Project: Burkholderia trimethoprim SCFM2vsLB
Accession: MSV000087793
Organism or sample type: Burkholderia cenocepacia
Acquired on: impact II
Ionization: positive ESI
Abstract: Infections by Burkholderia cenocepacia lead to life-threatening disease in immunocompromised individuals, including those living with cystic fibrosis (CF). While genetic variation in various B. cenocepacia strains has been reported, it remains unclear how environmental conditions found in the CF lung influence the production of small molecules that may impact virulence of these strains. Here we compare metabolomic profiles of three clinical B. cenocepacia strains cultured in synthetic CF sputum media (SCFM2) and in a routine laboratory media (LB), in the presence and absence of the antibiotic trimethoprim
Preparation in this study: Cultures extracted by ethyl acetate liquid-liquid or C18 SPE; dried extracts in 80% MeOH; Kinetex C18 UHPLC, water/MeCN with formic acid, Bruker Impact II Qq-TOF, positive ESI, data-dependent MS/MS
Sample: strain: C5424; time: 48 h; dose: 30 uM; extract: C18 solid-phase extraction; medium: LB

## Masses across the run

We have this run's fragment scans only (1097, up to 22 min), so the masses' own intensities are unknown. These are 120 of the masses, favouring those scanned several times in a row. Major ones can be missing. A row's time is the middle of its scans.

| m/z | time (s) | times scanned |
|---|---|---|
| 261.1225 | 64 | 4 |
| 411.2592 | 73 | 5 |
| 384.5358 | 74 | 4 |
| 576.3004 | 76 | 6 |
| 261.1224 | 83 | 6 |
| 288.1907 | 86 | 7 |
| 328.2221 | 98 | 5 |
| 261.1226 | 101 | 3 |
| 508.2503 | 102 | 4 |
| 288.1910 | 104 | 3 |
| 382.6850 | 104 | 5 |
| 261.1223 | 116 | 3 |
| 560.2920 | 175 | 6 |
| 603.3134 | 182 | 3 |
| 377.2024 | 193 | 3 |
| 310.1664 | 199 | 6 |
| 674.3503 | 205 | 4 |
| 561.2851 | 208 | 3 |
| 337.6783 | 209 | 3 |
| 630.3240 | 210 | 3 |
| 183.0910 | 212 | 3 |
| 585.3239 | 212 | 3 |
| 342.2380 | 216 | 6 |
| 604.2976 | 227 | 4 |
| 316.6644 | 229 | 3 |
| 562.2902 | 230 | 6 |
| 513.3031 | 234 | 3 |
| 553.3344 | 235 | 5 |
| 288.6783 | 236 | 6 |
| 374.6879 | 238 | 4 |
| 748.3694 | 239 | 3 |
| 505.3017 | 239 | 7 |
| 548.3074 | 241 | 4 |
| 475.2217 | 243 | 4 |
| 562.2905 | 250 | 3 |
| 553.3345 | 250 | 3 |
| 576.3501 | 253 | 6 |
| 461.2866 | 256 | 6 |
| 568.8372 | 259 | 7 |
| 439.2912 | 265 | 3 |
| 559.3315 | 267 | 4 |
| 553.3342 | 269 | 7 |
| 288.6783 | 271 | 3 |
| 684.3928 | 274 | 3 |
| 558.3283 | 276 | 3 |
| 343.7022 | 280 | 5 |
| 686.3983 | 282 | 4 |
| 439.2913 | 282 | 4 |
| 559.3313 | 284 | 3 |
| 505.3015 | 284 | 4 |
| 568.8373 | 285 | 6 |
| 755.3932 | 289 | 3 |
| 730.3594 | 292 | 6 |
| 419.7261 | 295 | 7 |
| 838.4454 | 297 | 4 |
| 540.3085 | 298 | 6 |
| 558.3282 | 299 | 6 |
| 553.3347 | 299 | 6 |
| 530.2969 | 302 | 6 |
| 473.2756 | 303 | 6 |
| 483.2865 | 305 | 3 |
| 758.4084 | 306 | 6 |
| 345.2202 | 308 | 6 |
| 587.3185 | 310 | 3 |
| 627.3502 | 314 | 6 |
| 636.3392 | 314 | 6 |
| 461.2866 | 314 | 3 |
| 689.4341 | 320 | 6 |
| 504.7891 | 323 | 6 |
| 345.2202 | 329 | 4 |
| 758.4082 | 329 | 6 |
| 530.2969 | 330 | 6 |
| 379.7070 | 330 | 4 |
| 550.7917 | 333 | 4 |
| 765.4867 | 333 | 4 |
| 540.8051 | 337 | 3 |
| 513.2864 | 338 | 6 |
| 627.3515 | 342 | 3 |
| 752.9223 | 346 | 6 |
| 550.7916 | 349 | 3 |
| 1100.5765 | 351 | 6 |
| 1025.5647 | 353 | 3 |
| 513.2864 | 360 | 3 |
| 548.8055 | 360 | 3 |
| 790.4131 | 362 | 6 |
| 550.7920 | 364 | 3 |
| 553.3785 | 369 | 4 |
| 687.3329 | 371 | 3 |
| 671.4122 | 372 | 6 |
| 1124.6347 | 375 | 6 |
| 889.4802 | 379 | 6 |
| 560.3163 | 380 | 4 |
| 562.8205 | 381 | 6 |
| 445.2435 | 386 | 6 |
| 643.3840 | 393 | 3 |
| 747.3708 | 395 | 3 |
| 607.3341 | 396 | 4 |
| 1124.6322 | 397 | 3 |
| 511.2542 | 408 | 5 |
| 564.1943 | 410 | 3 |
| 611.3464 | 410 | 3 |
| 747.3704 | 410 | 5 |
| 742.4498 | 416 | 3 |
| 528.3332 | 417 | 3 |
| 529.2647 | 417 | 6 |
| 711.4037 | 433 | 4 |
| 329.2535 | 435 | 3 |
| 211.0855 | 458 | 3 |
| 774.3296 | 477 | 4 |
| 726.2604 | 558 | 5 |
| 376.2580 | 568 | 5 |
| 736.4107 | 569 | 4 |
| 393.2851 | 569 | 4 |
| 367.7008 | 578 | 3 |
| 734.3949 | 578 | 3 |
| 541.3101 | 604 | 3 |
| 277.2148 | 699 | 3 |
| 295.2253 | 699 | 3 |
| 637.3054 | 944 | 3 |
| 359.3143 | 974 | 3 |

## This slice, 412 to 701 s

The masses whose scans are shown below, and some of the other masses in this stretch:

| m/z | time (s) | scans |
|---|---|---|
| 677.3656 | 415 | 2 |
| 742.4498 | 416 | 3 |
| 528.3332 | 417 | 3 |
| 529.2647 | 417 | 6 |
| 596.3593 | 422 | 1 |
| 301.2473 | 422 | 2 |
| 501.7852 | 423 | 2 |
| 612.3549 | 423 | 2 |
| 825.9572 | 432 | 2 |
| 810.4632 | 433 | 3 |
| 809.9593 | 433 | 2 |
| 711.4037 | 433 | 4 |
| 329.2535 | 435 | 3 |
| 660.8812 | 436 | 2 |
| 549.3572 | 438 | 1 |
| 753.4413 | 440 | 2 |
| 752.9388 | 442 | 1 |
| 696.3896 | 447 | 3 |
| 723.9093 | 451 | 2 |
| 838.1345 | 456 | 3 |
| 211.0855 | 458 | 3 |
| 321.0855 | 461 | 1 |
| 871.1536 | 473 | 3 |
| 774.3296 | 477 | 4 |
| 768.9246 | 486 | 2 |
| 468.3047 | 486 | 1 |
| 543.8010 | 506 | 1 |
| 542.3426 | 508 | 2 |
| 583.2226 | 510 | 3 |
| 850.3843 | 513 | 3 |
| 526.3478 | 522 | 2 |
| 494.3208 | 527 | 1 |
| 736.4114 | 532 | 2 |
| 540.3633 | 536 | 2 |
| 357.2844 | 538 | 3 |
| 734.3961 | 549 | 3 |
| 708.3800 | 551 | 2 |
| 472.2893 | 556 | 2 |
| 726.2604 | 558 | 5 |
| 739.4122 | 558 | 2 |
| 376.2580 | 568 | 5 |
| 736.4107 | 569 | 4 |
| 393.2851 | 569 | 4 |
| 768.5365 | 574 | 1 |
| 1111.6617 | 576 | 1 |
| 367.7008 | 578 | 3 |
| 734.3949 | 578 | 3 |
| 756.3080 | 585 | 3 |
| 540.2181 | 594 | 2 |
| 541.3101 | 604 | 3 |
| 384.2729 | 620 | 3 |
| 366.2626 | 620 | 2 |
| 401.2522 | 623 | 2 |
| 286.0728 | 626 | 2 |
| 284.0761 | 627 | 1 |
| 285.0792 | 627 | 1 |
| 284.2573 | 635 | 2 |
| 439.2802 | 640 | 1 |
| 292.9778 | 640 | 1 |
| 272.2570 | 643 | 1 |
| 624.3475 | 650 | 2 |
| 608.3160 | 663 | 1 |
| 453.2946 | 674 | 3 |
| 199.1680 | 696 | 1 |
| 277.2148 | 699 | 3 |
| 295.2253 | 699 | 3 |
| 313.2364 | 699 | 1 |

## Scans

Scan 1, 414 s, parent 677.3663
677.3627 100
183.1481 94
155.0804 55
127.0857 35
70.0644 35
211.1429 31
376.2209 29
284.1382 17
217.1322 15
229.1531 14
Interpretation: Ion C36H49N6O7+, likely [M+H]+ of C36H48N6O7; structure open. Likely class: Polypeptides.
Annotated peaks: m/z 70.0644 C4H8N+; m/z 127.0857 C6H11N2O+; m/z 155.0804 C7H11N2O2+; m/z 183.1481 C10H19N2O+; m/z 211.1429 C11H19N2O2+; m/z 217.1322 C13H17N2O+; m/z 229.1531 C11H21N2O3+; m/z 284.1382 C16H18N3O2+; m/z 376.2209 C20H30N3O4+; m/z 677.3627 precursor
Structure candidates for C36H48N6O7 [M+H]+, most likely first: 0.11 CC(C)CC(NC(=O)C1CCCN1C(=O)C(Cc1ccccc1)NC(=O)C1CCCN1C(=O)CN)C(=O)NC(Cc1ccccc1)C(=O)O (in silico); 0.05 CCC(C)C(NC(=O)C1CCCN1C(=O)C(Cc1ccccc1)NC(=O)C1CCCN1C(=O)CN)C(=O)NC(Cc1ccccc1)C(=O)O (in silico); 0.84 none of these

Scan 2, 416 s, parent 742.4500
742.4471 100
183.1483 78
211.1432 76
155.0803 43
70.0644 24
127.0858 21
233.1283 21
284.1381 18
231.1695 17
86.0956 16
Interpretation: Ion C38H60N7O8+, likely [M+H]+ of C38H59N7O8; structure open. Likely class: Polypeptides.
Annotated peaks: m/z 70.0644 C4H8N+; m/z 86.0956 C5H12N+; m/z 127.0858 C6H11N2O+; m/z 155.0803 C7H11N2O2+; m/z 183.1483 C10H19N2O+; m/z 211.1432 C11H19N2O2+; m/z 231.1695 C11H23N2O3+; m/z 233.1283 C13H17N2O2+; m/z 284.1381 C16H18N3O2+; m/z 742.4471 precursor
Structure candidates for C38H59N7O8 [M+H]+, most likely first: 0.48 CCC(C)C(NC(=O)C(NC(=O)C1CCCN1C(=O)C(Cc1ccccc1)NC(=O)C1CCCN1C(=O)CN)C(C)CC)C(=O)NC(C(=O)O)C(C)C; 0.12 CCC(C)C(NC(=O)C1CCCN1C(=O)C(Cc1ccccc1)NC(=O)C1CCCN1C(=O)CN)C(=O)NC(CC(C)C)C(=O)NC(C(=O)O)C(C)C; 0.40 none of these

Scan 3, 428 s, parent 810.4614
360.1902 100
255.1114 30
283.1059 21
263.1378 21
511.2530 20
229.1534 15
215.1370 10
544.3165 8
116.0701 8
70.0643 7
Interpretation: Fragments with one fitting formula: 116.0701 C5H10NO2+, 70.0643 C4H8N+.

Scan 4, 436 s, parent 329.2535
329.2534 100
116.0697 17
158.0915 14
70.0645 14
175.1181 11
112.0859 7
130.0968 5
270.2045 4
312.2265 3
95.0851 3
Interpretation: Ion C16H33N4O3+, likely [M+H]+ of C16H32N4O3; structure open. Likely class: Carboxylic acids and derivatives.
Annotated peaks: m/z 70.0645 C4H8N+; m/z 95.0851 C7H11+; m/z 112.0859 C5H10N3+; m/z 116.0697 C5H10NO2+; m/z 130.0968 C5H12N3O+; m/z 158.0915 C6H12N3O2+; m/z 175.1181 C6H15N4O2+; m/z 270.2045 C15H28NO3+; m/z 312.2265 C16H30N3O3+; m/z 329.2534 precursor

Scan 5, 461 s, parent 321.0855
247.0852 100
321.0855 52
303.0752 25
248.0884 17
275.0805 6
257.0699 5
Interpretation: Ion C18H13N2O4+, likely [M+H]+ of C18H12N2O4; structure open.
Annotated peaks: m/z 247.0852 C16H11N2O+; m/z 257.0699 C17H9N2O+; m/z 275.0805 C17H11N2O2+; m/z 303.0752 C18H11N2O3+; m/z 321.0855 precursor

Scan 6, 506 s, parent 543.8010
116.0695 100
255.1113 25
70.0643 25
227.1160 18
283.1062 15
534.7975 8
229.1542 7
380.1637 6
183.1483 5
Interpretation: Fragments with one fitting formula: 116.0695 C5H10NO2+, 70.0643 C4H8N+. Commonly read as 70.0643 (proline immonium), though other structures fit.

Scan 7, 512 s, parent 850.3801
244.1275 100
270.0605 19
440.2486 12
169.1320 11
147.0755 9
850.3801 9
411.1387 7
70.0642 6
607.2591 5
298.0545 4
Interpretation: Fragments with one fitting formula: 147.0755 C5H11N2O3+, 70.0642 C4H8N+.

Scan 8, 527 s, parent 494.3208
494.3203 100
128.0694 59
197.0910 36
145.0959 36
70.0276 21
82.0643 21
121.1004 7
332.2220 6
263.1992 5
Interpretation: Best ion formula, uncertain: C26H44N3O6+.
Annotated peaks: m/z 70.0276 C3H4NO+; m/z 82.0643 C5H8N+; m/z 121.1004 C9H13+; m/z 128.0694 C6H10NO2+; m/z 145.0959 C6H13N2O2+; m/z 197.0910 C9H13N2O3+; m/z 263.1992 C17H27O2+; m/z 332.2220 C23H28N2+•; m/z 494.3203 precursor

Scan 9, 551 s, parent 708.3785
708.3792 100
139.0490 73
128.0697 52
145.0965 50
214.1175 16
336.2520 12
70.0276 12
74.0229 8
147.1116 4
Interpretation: Fragments with one fitting formula: 147.1116 C6H15N2O2+, 145.0965 C6H13N2O2+, 139.0490 C6H7N2O2+, 74.0229 C2H4NO2+, 70.0276 C3H4NO+.

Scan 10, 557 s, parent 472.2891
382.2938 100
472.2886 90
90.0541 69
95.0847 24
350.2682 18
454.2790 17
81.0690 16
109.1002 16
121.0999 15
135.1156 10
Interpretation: Ion C24H42NO8+, likely [M+H]+ of C24H41NO8; structure open. Likely class: Carboxylic acids and derivatives.
Annotated peaks: m/z 81.0690 C6H9+; m/z 90.0541 C3H8NO2+; m/z 95.0847 C7H11+; m/z 109.1002 C8H13+; m/z 121.0999 C9H13+; m/z 135.1156 C10H15+; m/z 350.2682 C21H36NO3+; m/z 382.2938 C22H40NO4+; m/z 454.2790 C24H40NO7+; m/z 472.2886 precursor

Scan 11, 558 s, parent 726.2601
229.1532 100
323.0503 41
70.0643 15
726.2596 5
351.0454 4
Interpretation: Fragments with one fitting formula: 70.0643 C4H8N+. Commonly read as 70.0643 (proline immonium), though other structures fit.

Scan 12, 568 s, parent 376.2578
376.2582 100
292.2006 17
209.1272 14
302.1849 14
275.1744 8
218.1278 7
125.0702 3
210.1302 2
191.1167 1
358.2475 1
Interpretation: The ion is C21H34N3O3+. Likely class: Benzene and substituted derivatives.
Annotated peaks: m/z 125.0702 C6H9N2O+; m/z 191.1167 C11H15N2O+; m/z 209.1272 C11H17N2O2+; m/z 218.1278 C12H16N3O+; m/z 275.1744 C16H23N2O2+; m/z 292.2006 C16H26N3O2+; m/z 302.1849 C17H24N3O2+; m/z 376.2582 precursor

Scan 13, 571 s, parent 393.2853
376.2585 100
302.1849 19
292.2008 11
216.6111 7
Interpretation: [M+NH4]+ of C21H33N3O3; best candidate, uncertain: CC(C)(C)C(=O)Nc1cc(NC(=O)C(C)(C)C)cc(NC(=O)C(C)(C)C)c1.
Annotated peaks: m/z 292.2008 C16H26N3O2+; m/z 302.1849 C19H26O3+•; m/z 376.2585 C21H34N3O3+
Structure candidates for C21H33N3O3 [M+NH4]+, most likely first: 0.65 CC(C)(C)C(=O)Nc1cc(NC(=O)C(C)(C)C)cc(NC(=O)C(C)(C)C)c1; 0.35 none of these

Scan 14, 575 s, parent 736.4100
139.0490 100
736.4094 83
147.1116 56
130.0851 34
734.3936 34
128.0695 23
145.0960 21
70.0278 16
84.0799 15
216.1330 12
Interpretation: Fragments with one fitting formula: 147.1116 C6H15N2O2+, 145.0960 C6H13N2O2+, 139.0490 C6H7N2O2+, 84.0799 C5H10N+, 70.0278 C3H4NO+. Commonly read as 84.0799 (lysine or pipecolate immonium), though other structures fit.

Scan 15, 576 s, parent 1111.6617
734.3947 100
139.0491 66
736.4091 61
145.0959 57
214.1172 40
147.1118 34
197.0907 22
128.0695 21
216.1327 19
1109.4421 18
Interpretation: Fragments with one fitting formula: 147.1118 C6H15N2O2+, 145.0959 C6H13N2O2+, 139.0491 C6H7N2O2+.

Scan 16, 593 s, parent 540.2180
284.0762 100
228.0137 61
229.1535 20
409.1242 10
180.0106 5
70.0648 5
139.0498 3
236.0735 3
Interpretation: Tentative formulas, best first: C25H38N3O6S2+, score 0.26.

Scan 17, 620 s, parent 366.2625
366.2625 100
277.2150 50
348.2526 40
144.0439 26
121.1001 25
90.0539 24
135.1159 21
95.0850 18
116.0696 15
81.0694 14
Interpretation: Tentatively the lipid FA 18:3;O amide of alanine (C21H35NO4, [M+H]+).
Annotated peaks: m/z 81.0694 C6H9+; m/z 90.0539 C3H8NO2+; m/z 95.0850 C7H11+; m/z 116.0696 C5H10NO2+; m/z 121.1001 C9H13+; m/z 135.1159 C10H15+; m/z 144.0439 C9H6NO+; m/z 277.2150 C18H29O2+; m/z 348.2526 C21H34NO3+; m/z 366.2625 precursor

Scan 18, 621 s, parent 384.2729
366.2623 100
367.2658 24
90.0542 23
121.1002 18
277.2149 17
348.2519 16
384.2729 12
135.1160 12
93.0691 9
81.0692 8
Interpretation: The ion is C21H38NO5+.
Annotated peaks: m/z 81.0692 C6H9+; m/z 90.0542 C3H8NO2+; m/z 93.0691 C7H9+; m/z 121.1002 C9H13+; m/z 135.1160 C10H15+; m/z 277.2149 C18H29O2+; m/z 348.2519 C21H34NO3+; m/z 366.2623 C21H36NO4+; m/z 384.2729 precursor

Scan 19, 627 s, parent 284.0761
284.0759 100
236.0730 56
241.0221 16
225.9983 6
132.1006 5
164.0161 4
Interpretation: Ion C13H18NO2S2+, likely [M+H]+ of C13H17NO2S2; structure open.
Annotated peaks: m/z 132.1006 C6H14NO2+; m/z 164.0161 C8H6NOS+; m/z 225.9983 C9H8NO2S2+; m/z 236.0730 C12H14NO2S+; m/z 241.0221 C10H11NO2S2+•; m/z 284.0759 precursor

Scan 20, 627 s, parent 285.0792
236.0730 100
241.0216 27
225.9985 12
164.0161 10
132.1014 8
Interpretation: Ion C13H18NO2S2+, likely [M+H]+ of C13H17NO2S2; structure open. What was isolated is the M+1 isotope of that ion.

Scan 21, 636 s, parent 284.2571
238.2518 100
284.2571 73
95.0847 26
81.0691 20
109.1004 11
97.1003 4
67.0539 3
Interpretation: Ion C17H34NO2+, likely [M+H]+ of C17H33NO2; structure open.
Annotated peaks: m/z 81.0691 C6H9+; m/z 95.0847 C7H11+; m/z 97.1003 C7H13+; m/z 109.1004 C8H13+; m/z 238.2518 C16H32N+; m/z 284.2571 precursor
Structure candidates for C17H33NO2 [M+H]+, most likely first: 0.09 CCCCCCCCCCCC1CCCC(C(=O)O)N1 (in silico); 0.08 CCCCCCC=CCCCCCCCC(N)C(=O)O (in silico); 0.08 5-dodecylpyrrolidine-2-carboxylic acid, CCCCCCCCCCCCC1CCC(C(=O)O)N1; 0.75 none of these

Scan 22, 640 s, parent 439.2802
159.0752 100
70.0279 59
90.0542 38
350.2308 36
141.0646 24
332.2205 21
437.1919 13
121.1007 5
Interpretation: Best ion formula, uncertain: C23H39N2O6+.
Annotated peaks: m/z 70.0279 C3H4NO+; m/z 90.0542 C3H8NO2+; m/z 121.1007 C9H13+; m/z 141.0646 C6H9N2O2+; m/z 159.0752 C6H11N2O3+; m/z 332.2205 C20H30NO3+; m/z 350.2308 C20H32NO4+

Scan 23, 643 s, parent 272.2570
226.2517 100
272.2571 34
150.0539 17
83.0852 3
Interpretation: The ion is C16H34NO2+. Likely class: Carboxylic acids and derivatives.
Annotated peaks: m/z 226.2517 C15H32N+; m/z 272.2571 precursor

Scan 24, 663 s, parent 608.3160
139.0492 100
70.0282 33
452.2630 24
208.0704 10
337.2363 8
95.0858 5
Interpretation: Tentative formulas, best first: C30H46N3O10+, score 0.21. Fragments with one fitting formula: 139.0492 C6H7N2O2+, 95.0858 C7H11+, 70.0282 C3H4NO+.

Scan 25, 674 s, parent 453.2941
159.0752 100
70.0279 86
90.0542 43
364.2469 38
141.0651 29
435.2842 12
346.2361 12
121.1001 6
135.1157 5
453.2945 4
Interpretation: The ion is C24H41N2O6+. Likely class: Carboxylic acids and derivatives.
Annotated peaks: m/z 70.0279 C3H4NO+; m/z 90.0542 C3H8NO2+; m/z 121.1001 C9H13+; m/z 135.1157 C10H15+; m/z 141.0651 C6H9N2O2+; m/z 159.0752 C6H11N2O3+; m/z 346.2361 C21H32NO3+; m/z 364.2469 C21H34NO4+; m/z 435.2842 C24H39N2O5+; m/z 453.2945 precursor

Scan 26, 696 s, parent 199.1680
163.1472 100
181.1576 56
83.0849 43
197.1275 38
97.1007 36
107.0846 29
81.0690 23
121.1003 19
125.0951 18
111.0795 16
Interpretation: The ion is C12H23O2+. Likely class: Lactones.
Annotated peaks: m/z 81.0690 C6H9+; m/z 83.0849 C6H11+; m/z 97.1007 C7H13+; m/z 107.0846 C8H11+; m/z 111.0795 C7H11O+; m/z 121.1003 C9H13+; m/z 125.0951 C8H13O+; m/z 163.1472 C12H19+; m/z 181.1576 C12H21O+

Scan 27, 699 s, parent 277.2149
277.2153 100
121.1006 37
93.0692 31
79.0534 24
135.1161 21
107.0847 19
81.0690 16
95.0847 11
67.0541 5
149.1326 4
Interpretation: The ion is C18H29O2+. Likely class: Fatty Acyls.
Annotated peaks: m/z 67.0541 C5H7+; m/z 79.0534 C6H7+; m/z 81.0690 C6H9+; m/z 93.0692 C7H9+; m/z 95.0847 C7H11+; m/z 107.0847 C8H11+; m/z 121.1006 C9H13+; m/z 135.1161 C10H15+; m/z 149.1326 C11H17+; m/z 277.2153 precursor

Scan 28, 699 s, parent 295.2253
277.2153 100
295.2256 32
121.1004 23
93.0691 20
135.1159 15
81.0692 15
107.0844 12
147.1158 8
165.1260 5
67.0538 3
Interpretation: The ion is C18H31O3+.
Annotated peaks: m/z 81.0692 C6H9+; m/z 93.0691 C7H9+; m/z 107.0844 C8H11+; m/z 121.1004 C9H13+; m/z 135.1159 C10H15+; m/z 147.1158 C11H15+; m/z 165.1260 C11H17O+; m/z 277.2153 C18H29O2+; m/z 295.2256 precursor

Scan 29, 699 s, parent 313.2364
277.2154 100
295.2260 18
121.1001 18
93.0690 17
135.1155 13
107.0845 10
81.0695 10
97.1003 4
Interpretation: Ion C18H33O4+, likely [M+H]+ of C18H32O4; structure open.
Annotated peaks: m/z 81.0695 C6H9+; m/z 93.0690 C7H9+; m/z 107.0845 C8H11+; m/z 121.1001 C9H13+; m/z 135.1155 C10H15+; m/z 277.2154 C18H29O2+; m/z 295.2260 C18H31O3+

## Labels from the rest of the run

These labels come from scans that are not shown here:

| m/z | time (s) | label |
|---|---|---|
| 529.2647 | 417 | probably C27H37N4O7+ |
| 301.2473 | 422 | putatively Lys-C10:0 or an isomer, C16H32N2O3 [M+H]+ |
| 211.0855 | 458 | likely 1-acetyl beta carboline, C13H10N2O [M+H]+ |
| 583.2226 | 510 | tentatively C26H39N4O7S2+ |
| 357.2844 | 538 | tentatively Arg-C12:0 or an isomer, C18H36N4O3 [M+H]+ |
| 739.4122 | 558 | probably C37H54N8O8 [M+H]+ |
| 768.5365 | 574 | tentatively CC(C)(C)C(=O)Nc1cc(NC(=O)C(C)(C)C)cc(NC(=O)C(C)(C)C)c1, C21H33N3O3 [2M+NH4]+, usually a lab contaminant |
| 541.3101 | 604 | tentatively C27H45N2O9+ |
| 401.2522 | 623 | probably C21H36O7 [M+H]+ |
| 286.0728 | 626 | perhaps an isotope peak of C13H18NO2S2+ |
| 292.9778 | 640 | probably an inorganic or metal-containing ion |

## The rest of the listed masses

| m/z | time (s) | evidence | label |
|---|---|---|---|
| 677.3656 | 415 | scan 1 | probably C36H48N6O7 [M+H]+ |
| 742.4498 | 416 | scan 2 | probably C38H59N7O8 [M+H]+ |
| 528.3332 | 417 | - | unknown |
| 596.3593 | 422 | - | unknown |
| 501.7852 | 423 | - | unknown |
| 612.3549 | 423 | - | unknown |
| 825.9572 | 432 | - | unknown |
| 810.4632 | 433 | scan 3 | unknown |
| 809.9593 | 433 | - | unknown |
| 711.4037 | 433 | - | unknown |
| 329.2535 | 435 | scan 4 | probably C16H32N4O3 [M+H]+ |
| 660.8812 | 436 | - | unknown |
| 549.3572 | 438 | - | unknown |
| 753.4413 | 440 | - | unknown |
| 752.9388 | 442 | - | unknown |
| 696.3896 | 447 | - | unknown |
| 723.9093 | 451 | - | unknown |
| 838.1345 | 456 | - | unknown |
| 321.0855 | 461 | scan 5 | probably C18H12N2O4 [M+H]+ |
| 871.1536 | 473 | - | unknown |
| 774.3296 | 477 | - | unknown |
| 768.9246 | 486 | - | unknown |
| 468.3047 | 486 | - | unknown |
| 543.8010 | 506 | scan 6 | unknown |
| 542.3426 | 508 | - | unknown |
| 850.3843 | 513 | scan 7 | unknown |
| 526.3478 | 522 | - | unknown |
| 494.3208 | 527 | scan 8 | tentatively C26H44N3O6+ |
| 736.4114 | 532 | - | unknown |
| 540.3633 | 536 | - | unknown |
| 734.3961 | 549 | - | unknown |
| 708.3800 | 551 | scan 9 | unknown |
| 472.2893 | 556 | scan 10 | probably C24H41NO8 [M+H]+ |
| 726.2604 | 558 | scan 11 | unknown |
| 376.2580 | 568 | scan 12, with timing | probably [M+H]+ of the molecule that gives 393.2851 (C21H33N3O3), usually a lab contaminant |
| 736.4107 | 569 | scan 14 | unknown |
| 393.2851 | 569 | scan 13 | tentatively CC(C)(C)C(=O)Nc1cc(NC(=O)C(C)(C)C)cc(NC(=O)C(C)(C)C)c1, C21H33N3O3 [M+NH4]+, usually a lab contaminant |
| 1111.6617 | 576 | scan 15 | unknown |
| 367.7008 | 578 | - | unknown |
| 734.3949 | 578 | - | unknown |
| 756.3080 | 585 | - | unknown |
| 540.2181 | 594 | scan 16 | unknown |
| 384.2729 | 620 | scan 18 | C21H38NO5+ |
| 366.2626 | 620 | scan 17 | tentatively FA 18:3;O amide of alanine, C21H35NO4 [M+H]+ |
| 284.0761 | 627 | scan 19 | probably C13H17NO2S2 [M+H]+ |
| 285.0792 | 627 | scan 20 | perhaps an isotope peak of C13H18NO2S2+ |
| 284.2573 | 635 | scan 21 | probably C17H33NO2 [M+H]+ |
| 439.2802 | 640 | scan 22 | tentatively C23H39N2O6+ |
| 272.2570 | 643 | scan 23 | C16H34NO2+ |
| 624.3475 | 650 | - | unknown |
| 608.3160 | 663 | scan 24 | unknown |
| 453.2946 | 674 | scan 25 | C24H41N2O6+ |
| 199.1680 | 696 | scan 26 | C12H23O2+ |
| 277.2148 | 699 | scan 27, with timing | probably [M+H-2H2O]+ of the molecule that gives 313.2364 (C18H32O4) |
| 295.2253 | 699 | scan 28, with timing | probably [M+H-H2O]+ of the molecule that gives 313.2364 (C18H32O4) |
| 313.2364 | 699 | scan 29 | probably C18H32O4 [M+H]+ |

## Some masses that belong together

- At 569 s, 2 masses probably come from one molecule, tentatively CC(C)(C)C(=O)Nc1cc(NC(=O)C(C)(C)C)cc(NC(=O)C(C)(C)C)c1 (C21H33N3O3), usually a lab contaminant: 393.2851 [M+NH4]+ and 376.2580 [M+H]+.
- At 699 s, 3 masses probably come from one molecule, C18H32O4: 313.2364 [M+H]+, 295.2253 [M+H-H2O]+ and 277.2148 [M+H-2H2O]+.